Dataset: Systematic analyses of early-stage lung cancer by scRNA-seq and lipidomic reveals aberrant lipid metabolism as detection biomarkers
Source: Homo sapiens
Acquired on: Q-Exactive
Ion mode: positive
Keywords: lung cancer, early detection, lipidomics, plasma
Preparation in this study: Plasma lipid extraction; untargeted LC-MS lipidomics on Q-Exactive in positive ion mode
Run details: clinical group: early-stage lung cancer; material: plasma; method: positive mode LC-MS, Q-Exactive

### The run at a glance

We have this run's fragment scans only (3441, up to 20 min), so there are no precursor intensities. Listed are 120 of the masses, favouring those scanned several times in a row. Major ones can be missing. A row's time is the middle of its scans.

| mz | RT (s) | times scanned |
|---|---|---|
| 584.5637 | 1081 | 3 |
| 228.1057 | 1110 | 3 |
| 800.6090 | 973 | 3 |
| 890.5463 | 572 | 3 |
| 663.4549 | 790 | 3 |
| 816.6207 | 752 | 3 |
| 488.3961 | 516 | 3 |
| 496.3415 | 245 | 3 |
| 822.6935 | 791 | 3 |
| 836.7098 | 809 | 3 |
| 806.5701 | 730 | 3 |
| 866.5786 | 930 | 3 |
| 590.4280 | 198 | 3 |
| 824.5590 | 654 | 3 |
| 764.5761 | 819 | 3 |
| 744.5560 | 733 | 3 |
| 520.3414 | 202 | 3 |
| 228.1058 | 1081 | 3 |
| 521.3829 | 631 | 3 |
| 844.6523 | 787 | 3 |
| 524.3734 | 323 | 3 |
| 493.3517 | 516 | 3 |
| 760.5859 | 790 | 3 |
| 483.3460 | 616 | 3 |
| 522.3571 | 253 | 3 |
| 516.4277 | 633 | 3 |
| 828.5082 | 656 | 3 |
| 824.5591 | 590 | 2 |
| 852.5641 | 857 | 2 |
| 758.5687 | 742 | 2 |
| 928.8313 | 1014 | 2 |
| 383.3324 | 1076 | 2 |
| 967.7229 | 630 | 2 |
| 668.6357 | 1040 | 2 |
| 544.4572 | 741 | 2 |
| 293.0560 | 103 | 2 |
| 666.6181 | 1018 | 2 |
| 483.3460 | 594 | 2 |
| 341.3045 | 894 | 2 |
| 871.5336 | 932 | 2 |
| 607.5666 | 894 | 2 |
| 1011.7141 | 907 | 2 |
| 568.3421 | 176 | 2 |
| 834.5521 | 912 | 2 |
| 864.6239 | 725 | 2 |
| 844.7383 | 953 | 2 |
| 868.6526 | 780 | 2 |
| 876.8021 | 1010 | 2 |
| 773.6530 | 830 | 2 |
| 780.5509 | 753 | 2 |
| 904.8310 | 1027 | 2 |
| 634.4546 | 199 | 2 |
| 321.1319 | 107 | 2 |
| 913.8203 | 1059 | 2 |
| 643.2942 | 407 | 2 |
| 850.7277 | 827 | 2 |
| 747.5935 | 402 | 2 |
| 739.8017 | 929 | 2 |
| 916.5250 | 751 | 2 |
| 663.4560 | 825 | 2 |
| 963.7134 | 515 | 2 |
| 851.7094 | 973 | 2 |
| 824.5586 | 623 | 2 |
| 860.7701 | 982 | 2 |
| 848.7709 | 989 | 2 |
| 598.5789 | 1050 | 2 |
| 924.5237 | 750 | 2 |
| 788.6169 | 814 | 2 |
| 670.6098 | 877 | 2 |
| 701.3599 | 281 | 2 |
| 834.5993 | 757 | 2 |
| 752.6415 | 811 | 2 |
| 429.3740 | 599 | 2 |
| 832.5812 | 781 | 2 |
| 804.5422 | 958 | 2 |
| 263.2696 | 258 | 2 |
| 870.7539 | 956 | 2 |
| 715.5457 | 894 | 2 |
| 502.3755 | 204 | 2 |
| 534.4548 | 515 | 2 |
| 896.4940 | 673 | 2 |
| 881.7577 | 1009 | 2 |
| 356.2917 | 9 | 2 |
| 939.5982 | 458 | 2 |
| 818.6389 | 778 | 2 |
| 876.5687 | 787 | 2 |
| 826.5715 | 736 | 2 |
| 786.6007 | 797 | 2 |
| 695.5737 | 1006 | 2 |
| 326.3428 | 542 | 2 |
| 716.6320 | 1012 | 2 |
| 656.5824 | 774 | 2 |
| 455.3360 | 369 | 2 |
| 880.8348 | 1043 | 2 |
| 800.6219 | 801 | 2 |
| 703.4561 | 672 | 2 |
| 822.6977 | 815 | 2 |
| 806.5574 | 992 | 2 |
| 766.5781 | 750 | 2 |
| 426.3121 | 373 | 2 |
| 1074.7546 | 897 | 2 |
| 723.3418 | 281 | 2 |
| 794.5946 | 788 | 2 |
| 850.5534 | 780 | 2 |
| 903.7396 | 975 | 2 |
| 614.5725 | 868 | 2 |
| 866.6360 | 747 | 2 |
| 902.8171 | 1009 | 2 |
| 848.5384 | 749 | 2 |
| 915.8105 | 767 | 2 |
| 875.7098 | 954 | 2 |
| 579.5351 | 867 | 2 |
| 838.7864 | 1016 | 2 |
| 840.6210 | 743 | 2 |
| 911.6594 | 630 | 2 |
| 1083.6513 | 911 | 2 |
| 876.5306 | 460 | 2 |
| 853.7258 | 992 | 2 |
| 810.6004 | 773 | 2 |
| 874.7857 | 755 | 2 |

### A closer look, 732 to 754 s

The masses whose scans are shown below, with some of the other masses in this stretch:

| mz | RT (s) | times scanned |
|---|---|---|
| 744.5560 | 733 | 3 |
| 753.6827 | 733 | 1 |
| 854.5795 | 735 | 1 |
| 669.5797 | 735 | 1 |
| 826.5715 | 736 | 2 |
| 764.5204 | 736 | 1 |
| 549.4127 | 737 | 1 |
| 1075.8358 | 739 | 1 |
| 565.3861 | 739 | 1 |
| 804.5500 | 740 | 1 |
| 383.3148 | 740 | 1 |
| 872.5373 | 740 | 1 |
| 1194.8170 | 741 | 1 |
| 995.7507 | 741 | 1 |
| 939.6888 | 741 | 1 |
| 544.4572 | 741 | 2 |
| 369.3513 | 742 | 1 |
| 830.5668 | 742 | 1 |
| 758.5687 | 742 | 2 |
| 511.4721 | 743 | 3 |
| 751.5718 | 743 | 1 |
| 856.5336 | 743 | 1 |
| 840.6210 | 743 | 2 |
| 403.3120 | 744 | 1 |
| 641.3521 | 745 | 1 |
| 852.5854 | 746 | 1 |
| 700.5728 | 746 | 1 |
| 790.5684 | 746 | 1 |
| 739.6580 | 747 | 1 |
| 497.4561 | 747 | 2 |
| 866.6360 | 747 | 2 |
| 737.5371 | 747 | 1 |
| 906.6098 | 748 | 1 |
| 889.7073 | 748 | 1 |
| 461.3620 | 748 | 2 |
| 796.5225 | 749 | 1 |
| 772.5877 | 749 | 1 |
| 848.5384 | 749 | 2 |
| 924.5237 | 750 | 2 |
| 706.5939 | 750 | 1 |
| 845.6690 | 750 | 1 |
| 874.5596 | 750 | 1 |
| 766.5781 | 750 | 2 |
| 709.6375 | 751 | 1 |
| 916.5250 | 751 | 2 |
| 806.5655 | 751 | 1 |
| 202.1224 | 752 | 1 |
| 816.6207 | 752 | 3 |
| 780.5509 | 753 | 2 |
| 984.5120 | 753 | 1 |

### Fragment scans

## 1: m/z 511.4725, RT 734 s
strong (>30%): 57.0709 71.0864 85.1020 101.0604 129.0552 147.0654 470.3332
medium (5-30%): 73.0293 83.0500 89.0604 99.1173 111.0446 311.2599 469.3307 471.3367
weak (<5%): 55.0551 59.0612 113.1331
Ion formula C32H63O4+; adduct and structure open. (p = 0.99). Likely class: Fatty Acyls.
Peaks:
  311.2599 = C19H35O3+
  147.0654 = C6H11O4+
  129.0552 = C6H9O3+
  113.1331 = C8H17+
  111.0446 = C6H7O2+
  101.0604 = C5H9O2+
  99.1173 = C7H15+
  85.1020 = C6H13+
  83.0500 = C5H7O+
  73.0293 = C3H5O2+
  71.0864 = C5H11+
  57.0709 = C4H9+

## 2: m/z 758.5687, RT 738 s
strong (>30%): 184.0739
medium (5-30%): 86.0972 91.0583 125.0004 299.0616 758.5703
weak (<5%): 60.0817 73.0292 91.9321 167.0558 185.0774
Level 3: PC 34:2 | C42H80NO8P | [M+H]+.
Peaks:
  758.5703 = precursor
  184.0739 = C5H15NO4P+
  125.0004 = C2H6O4P+
  86.0972 = C5H12N+
  73.0292 = C3H5O2+
  60.0817 = C3H10N+

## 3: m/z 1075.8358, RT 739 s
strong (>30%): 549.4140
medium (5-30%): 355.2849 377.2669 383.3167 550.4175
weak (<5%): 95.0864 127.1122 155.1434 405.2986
Ion formula C62H116NaO12+; adduct and structure open. Some main peaks are unassigned, so the spectrum may be mixed.

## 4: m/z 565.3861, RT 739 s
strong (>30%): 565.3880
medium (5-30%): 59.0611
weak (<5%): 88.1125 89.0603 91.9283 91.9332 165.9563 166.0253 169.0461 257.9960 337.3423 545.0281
Ion formula C31H58KO6+; adduct and structure open. Another ion of the same compound would help confirm this.

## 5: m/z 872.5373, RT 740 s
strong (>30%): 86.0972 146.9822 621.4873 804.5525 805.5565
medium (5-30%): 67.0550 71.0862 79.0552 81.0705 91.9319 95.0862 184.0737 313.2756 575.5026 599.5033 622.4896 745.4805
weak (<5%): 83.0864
Small ions: 95.0862 C7H11+, 86.0972 C5H12N+, 81.0705 C6H9+, 79.0552 C6H7+, 71.0862 C5H11+, 67.0550 C5H7+. No confident formula. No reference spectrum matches.

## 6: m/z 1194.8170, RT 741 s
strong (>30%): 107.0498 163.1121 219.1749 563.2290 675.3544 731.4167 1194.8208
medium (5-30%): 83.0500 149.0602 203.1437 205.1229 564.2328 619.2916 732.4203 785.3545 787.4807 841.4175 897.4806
Likely Antioxidant 1010, CC(C)(C)c1cc(CCC(=O)OCC(COC(=O)CCc2cc(C(C)(C)C)c(O)c(C(C)(C)C)c2)(COC(=O)CCc2cc(C(C)(C)C)c(O)c(C(C)(C)C)c2)COC(=O)CCc2cc(C(C)(C)C)c(O)c(C(C)(C)C)c2)cc(C(C)(C)C)c1O (C73H108O12, [M+NH4]+). (p = 0.83).
Peaks:
  1194.8208 = precursor
  897.4806 = C53H69O12+
  841.4175 = C49H61O12+
  787.4807 = C48H67O9+
  785.3545 = C45H53O12+
  731.4167 = C44H59O9+
  675.3544 = C40H51O9+
  219.1749 = C15H23O+ (*Cc1cc(C(C)(C)C)c(O)c(C(C)(C)C)c1)
  205.1229 = C13H17O2+
  203.1437 = C14H19O+
  163.1121 = C11H15O+
  149.0602 = C9H9O2+
  107.0498 = C7H7O+ hydroxybenzyl
  83.0500 = C5H7O+
Possible structures for C73H108O12 [M+NH4]+ (probability):
  Antioxidant 1010, CC(C)(C)c1cc(CCC(=O)OCC(COC(=O)CCc2cc(C(C)(C)C)c(O)c(C(C)(C)C)c2)(COC(=O)CCc2cc(C(C)(C)C)c(O)c(C(C)(C)C)c2)COC(=O)CCc2cc(C(C)(C)C)c(O)c(C(C)(C)C)c2)cc(C(C)(C)C)c1O: 0.83
  other: 0.17

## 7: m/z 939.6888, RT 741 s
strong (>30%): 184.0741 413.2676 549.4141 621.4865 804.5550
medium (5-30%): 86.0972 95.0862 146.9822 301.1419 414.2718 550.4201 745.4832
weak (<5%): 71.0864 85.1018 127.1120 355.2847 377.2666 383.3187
Small ions: 95.0862 C7H11+, 86.0972 C5H12N+. No confident formula. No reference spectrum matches.

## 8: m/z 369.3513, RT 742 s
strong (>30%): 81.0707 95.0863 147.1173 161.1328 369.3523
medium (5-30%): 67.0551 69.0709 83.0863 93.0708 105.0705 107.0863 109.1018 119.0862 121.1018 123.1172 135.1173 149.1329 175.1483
Ion formula C27H45+; adduct and structure open. (p = 1.00).
Peaks:
  369.3523 = precursor
  175.1483 = C13H19+
  161.1328 = C12H17+
  149.1329 = C11H17+
  147.1173 = C11H15+
  135.1173 = C10H15+
  123.1172 = C9H15+
  121.1018 = C9H13+
  119.0862 = C9H11+
  109.1018 = C8H13+
  107.0863 = C8H11+
  105.0705 = C8H9+
  95.0863 = C7H11+
  93.0708 = C7H9+
  83.0863 = C6H11+
  81.0707 = C6H9+
  69.0709 = C5H9+
  67.0551 = C5H7+

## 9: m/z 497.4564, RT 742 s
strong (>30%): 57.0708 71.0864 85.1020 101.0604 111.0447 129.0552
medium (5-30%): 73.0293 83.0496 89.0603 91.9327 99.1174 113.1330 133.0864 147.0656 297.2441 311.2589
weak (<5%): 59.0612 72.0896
Ion formula C31H61O4+; adduct and structure open. (p = 0.99).
Peaks:
  311.2589 = C19H35O3+
  297.2441 = C18H33O3+
  147.0656 = C6H11O4+
  129.0552 = C6H9O3+
  113.1330 = C8H17+
  111.0447 = C6H7O2+
  101.0604 = C5H9O2+
  99.1174 = C7H15+
  85.1020 = C6H13+
  83.0496 = C5H7O+
  73.0293 = C3H5O2+
  71.0864 = C5H11+
  57.0708 = C4H9+

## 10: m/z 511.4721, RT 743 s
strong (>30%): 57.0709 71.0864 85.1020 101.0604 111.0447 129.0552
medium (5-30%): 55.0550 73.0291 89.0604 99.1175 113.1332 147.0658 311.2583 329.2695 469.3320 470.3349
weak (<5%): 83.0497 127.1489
Ion formula C32H63O4+; adduct and structure open. (p = 0.99).
Peaks:
  329.2695 = C19H37O4+
  311.2583 = C19H35O3+
  147.0658 = C6H11O4+
  129.0552 = C6H9O3+
  127.1489 = C9H19+
  113.1332 = C8H17+
  111.0447 = C6H7O2+
  101.0604 = C5H9O2+
  99.1175 = C7H15+
  85.1020 = C6H13+
  73.0291 = C3H5O2+
  71.0864 = C5H11+
  57.0709 = C4H9+
  55.0550 = C4H7+

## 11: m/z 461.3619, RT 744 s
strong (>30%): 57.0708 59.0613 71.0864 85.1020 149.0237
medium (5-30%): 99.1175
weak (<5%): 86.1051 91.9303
Ion formula C29H49O4+; adduct and structure open. (p = 1.00). Likely class: Benzene and substituted derivatives.
Peaks:
  149.0237 = C8H5O3+
  99.1175 = C7H15+
  85.1020 = C6H13+
  71.0864 = C5H11+
  57.0708 = C4H9+

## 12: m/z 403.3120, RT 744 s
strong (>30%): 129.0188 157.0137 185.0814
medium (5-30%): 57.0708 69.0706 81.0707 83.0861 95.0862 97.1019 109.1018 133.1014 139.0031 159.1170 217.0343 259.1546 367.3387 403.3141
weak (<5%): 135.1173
Losses from the precursor: HCl to 367.3387. Small ions: 109.1018 C8H13+, 97.1019 C7H13+, 95.0862 C7H11+, 83.0861 C6H11+, 81.0707 C6H9+, 69.0706 C5H9+, 57.0708 C4H9+. No confident formula. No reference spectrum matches.

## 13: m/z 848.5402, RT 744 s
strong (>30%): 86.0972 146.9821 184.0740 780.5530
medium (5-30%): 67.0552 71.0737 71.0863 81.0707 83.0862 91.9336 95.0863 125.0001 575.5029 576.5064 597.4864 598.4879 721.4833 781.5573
Best ion formula, uncertain: C45H80NNaO10P+. Another ion of the same compound would help confirm this. (p = 0.68).
Peaks:
  146.9821 = C2H5NaO4P+
  95.0863 = C7H11+
  86.0972 = C5H12N+
  83.0862 = C6H11+
  81.0707 = C6H9+
  71.0863 = C5H11+
  67.0552 = C5H7+

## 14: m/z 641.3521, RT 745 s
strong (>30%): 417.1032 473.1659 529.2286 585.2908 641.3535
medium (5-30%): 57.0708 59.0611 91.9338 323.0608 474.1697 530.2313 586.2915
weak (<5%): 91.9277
Losses from the precursor: C4H8 to 585.2908. Small ions: 59.0611 C2H7N2+, 57.0708 C4H9+. No confident formula. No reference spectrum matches.

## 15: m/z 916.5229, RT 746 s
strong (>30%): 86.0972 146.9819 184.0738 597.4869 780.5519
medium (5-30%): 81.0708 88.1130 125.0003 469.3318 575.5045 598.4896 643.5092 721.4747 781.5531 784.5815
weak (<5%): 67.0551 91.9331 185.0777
Small ions: 88.1130 C5H14N+, 86.0972 C5H12N+, 81.0708 C6H9+. No confident formula. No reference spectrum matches.

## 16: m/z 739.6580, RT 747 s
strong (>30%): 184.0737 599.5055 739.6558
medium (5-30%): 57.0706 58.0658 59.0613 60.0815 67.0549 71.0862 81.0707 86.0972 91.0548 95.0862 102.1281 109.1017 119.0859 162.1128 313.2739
Small ions: 119.0859 C9H11+, 109.1017 C8H13+, 102.1281 C6H16N+, 95.0862 C7H11+, 91.0548 C7H7+, 86.0972 C5H12N+, 81.0707 C6H9+, 71.0862 C5H11+, 67.0549 C5H7+, 60.0815 C3H10N+, 59.0613 C2H7N2+, 58.0658 C3H8N+, 57.0706 C4H9+. No confident formula. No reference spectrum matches.

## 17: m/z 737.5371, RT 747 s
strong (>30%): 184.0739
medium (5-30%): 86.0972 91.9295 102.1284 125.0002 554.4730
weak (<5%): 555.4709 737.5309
Small ions: 102.1284 C6H16N+, 86.0972 C5H12N+. No confident formula. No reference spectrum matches.

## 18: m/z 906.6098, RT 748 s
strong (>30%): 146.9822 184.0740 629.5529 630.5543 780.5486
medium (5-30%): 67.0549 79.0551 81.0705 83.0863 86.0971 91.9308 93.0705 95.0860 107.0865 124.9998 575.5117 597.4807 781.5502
Best ion formula, uncertain: C47H89NO13P+. (p = 0.58).
Peaks:
  629.5529 = C41H73O4+
  184.0740 = C5H15NO4P+
  124.9998 = C2H6O4P+
  107.0865 = C8H11+
  95.0860 = C7H11+
  93.0705 = C7H9+
  83.0863 = C6H11+
  81.0705 = C6H9+
  79.0551 = C6H7+
  67.0549 = C5H7+

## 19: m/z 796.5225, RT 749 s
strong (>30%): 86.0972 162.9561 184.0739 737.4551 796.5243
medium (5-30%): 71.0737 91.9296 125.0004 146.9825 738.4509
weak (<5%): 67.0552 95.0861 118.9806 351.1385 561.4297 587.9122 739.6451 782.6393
Losses from the precursor: C3H9N to 737.4551. Small ions: 86.0972 C5H12N+. No confident formula. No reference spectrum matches.

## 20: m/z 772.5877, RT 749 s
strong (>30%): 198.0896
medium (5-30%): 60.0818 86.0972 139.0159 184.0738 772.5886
Ion formula C43H83NO8P+; adduct and structure open. (p = 0.99).
Peaks:
  772.5886 = precursor
  198.0896 = C6H17NO4P+
  184.0738 = C5H15NO4P+
  139.0159 = C3H8O4P+
  86.0972 = C5H12N+
  60.0818 = C3H10N+
Possible structures for C43H83NO8P [M]+ (probability):
  CCCCCC=CCC=CCCCCCCCC(=O)OC(COC(=O)CCCCCCCCCCCCCCC)COP(=O)(OC)OCC[N+](C)(C)C (in silico): 0.16
  other: 0.84

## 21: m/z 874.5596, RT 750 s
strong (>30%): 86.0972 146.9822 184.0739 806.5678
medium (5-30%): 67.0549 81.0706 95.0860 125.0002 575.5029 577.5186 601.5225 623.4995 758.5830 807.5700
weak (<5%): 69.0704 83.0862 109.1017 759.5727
Small ions: 95.0860 C7H11+, 86.0972 C5H12N+, 81.0706 C6H9+, 67.0549 C5H7+. No confident formula. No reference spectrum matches.

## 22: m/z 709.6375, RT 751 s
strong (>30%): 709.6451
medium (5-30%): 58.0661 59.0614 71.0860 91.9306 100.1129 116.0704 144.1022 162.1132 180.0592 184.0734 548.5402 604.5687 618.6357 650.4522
Small ions: 116.0704 C5H10NO2+, 100.1129 C6H14N+, 71.0860 C5H11+, 59.0614 C2H7N2+, 58.0661 C3H8N+. No confident formula. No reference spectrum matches.

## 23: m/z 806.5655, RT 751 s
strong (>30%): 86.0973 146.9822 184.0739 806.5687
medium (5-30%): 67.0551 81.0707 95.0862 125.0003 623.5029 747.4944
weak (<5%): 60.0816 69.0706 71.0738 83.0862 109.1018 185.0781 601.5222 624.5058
Best ion formula, uncertain: C44H82NNaO8P+. This scan alone may not settle the call. (p = 0.68).
Peaks:
  806.5687 = precursor
  747.4944 = C41H73NaO8P+
  146.9822 = C2H5NaO4P+
  109.1018 = C8H13+
  95.0862 = C7H11+
  86.0973 = C5H12N+
  81.0707 = C6H9+
  67.0551 = C5H7+

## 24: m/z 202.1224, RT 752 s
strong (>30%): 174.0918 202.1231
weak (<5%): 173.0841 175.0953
Tentatively 6-ethoxy-2,4-dimethylquinoline, CCOc1ccc2nc(C)cc(C)c2c1 (C13H15NO, [M+H]+). (p = 0.66).
Peaks:
  202.1231 = precursor
  174.0918 = C11H12NO+
Possible structures for C13H15NO [M+H]+ (probability):
  6-ethoxy-2,4-dimethylquinoline, CCOc1ccc2nc(C)cc(C)c2c1: 0.66
  other: 0.34

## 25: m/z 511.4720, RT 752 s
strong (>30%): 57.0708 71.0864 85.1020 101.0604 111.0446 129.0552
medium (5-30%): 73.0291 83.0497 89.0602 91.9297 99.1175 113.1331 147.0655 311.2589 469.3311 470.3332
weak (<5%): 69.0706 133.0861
Ion formula C32H63O4+; adduct and structure open. (p = 0.99). Likely class: Fatty Acyls.
Peaks:
  311.2589 = C19H35O3+
  147.0655 = C6H11O4+
  129.0552 = C6H9O3+
  113.1331 = C8H17+
  111.0446 = C6H7O2+
  101.0604 = C5H9O2+
  99.1175 = C7H15+
  85.1020 = C6H13+
  83.0497 = C5H7O+
  73.0291 = C3H5O2+
  71.0864 = C5H11+
  57.0708 = C4H9+

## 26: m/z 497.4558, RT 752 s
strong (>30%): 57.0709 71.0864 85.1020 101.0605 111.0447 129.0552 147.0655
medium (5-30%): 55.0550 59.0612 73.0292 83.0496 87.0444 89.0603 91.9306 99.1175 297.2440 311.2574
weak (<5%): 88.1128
Ion formula C31H61O4+; adduct and structure open. (p = 0.99). Likely class: Fatty Acyls.
Peaks:
  311.2574 = C19H35O3+
  297.2440 = C18H33O3+
  147.0655 = C6H11O4+
  129.0552 = C6H9O3+
  111.0447 = C6H7O2+
  101.0605 = C5H9O2+
  99.1175 = C7H15+
  87.0444 = C4H7O2+
  85.1020 = C6H13+
  83.0496 = C5H7O+
  73.0292 = C3H5O2+
  71.0864 = C5H11+
  57.0709 = C4H9+
  55.0550 = C4H7+

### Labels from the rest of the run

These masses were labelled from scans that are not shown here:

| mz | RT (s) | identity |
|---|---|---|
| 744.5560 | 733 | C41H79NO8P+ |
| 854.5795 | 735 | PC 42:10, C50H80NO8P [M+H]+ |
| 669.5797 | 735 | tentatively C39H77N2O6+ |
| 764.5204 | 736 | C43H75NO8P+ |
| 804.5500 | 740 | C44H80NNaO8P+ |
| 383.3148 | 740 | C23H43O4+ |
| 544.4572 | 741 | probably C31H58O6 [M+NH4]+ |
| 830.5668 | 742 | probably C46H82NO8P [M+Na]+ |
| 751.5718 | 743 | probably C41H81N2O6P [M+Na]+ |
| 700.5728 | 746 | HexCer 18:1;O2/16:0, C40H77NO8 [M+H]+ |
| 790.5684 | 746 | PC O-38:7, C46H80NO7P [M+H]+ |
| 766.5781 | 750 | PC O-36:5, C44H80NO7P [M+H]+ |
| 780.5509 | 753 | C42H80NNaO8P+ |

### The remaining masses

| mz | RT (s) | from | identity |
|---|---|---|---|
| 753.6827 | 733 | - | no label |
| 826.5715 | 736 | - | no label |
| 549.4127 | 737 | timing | probably [M+Na]+ of the molecule that gives 544.4572 (C31H58O6) |
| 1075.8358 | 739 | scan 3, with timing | probably [2M+Na]+ of the molecule that gives 544.4572 (C31H58O6) |
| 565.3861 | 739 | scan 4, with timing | probably [M+K]+ of the molecule that gives 544.4572 (C31H58O6) |
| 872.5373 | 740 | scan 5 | no label |
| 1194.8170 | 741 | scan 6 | likely Antioxidant 1010, C73H108O12 [M+NH4]+, usually a lab contaminant |
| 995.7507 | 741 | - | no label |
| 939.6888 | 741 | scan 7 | no label |
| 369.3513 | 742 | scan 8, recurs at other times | C27H45+ (perhaps background, or a peak's tail) |
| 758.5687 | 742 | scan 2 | PC 34:2, C42H80NO8P [M+H]+ |
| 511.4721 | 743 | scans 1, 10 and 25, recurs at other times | C32H63O4+ (perhaps background, or a peak's tail) |
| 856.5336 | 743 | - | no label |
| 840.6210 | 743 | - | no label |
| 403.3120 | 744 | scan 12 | no label |
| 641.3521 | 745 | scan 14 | no label |
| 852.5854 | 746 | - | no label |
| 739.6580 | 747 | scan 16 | no label |
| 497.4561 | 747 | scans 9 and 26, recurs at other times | C31H61O4+ (perhaps background, or a peak's tail) |
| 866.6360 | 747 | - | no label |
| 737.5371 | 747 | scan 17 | no label |
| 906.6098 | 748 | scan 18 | tentatively C47H89NO13P+ |
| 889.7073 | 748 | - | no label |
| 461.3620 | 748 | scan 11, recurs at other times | C29H49O4+ (perhaps background, or a peak's tail) |
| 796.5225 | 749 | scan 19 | no label |
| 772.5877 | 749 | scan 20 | C43H83NO8P+ |
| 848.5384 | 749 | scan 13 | tentatively C45H80NNaO10P+ |
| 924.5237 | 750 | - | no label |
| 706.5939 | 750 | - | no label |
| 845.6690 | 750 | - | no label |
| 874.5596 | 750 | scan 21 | no label |
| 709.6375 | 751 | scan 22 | no label |
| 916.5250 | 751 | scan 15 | no label |
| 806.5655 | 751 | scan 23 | tentatively C44H82NNaO8P+ |
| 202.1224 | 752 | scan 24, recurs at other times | tentatively 6-ethoxy-2,4-dimethylquinoline, C13H15NO [M+H]+ (perhaps background, or a peak's tail) |
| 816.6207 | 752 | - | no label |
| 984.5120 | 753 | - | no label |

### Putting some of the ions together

- At 741 s, 4 masses probably come from one molecule, C31H58O6: 544.4572 [M+NH4]+, 549.4127 [M+Na]+, 565.3861 [M+K]+ and 1075.8358 [2M+Na]+.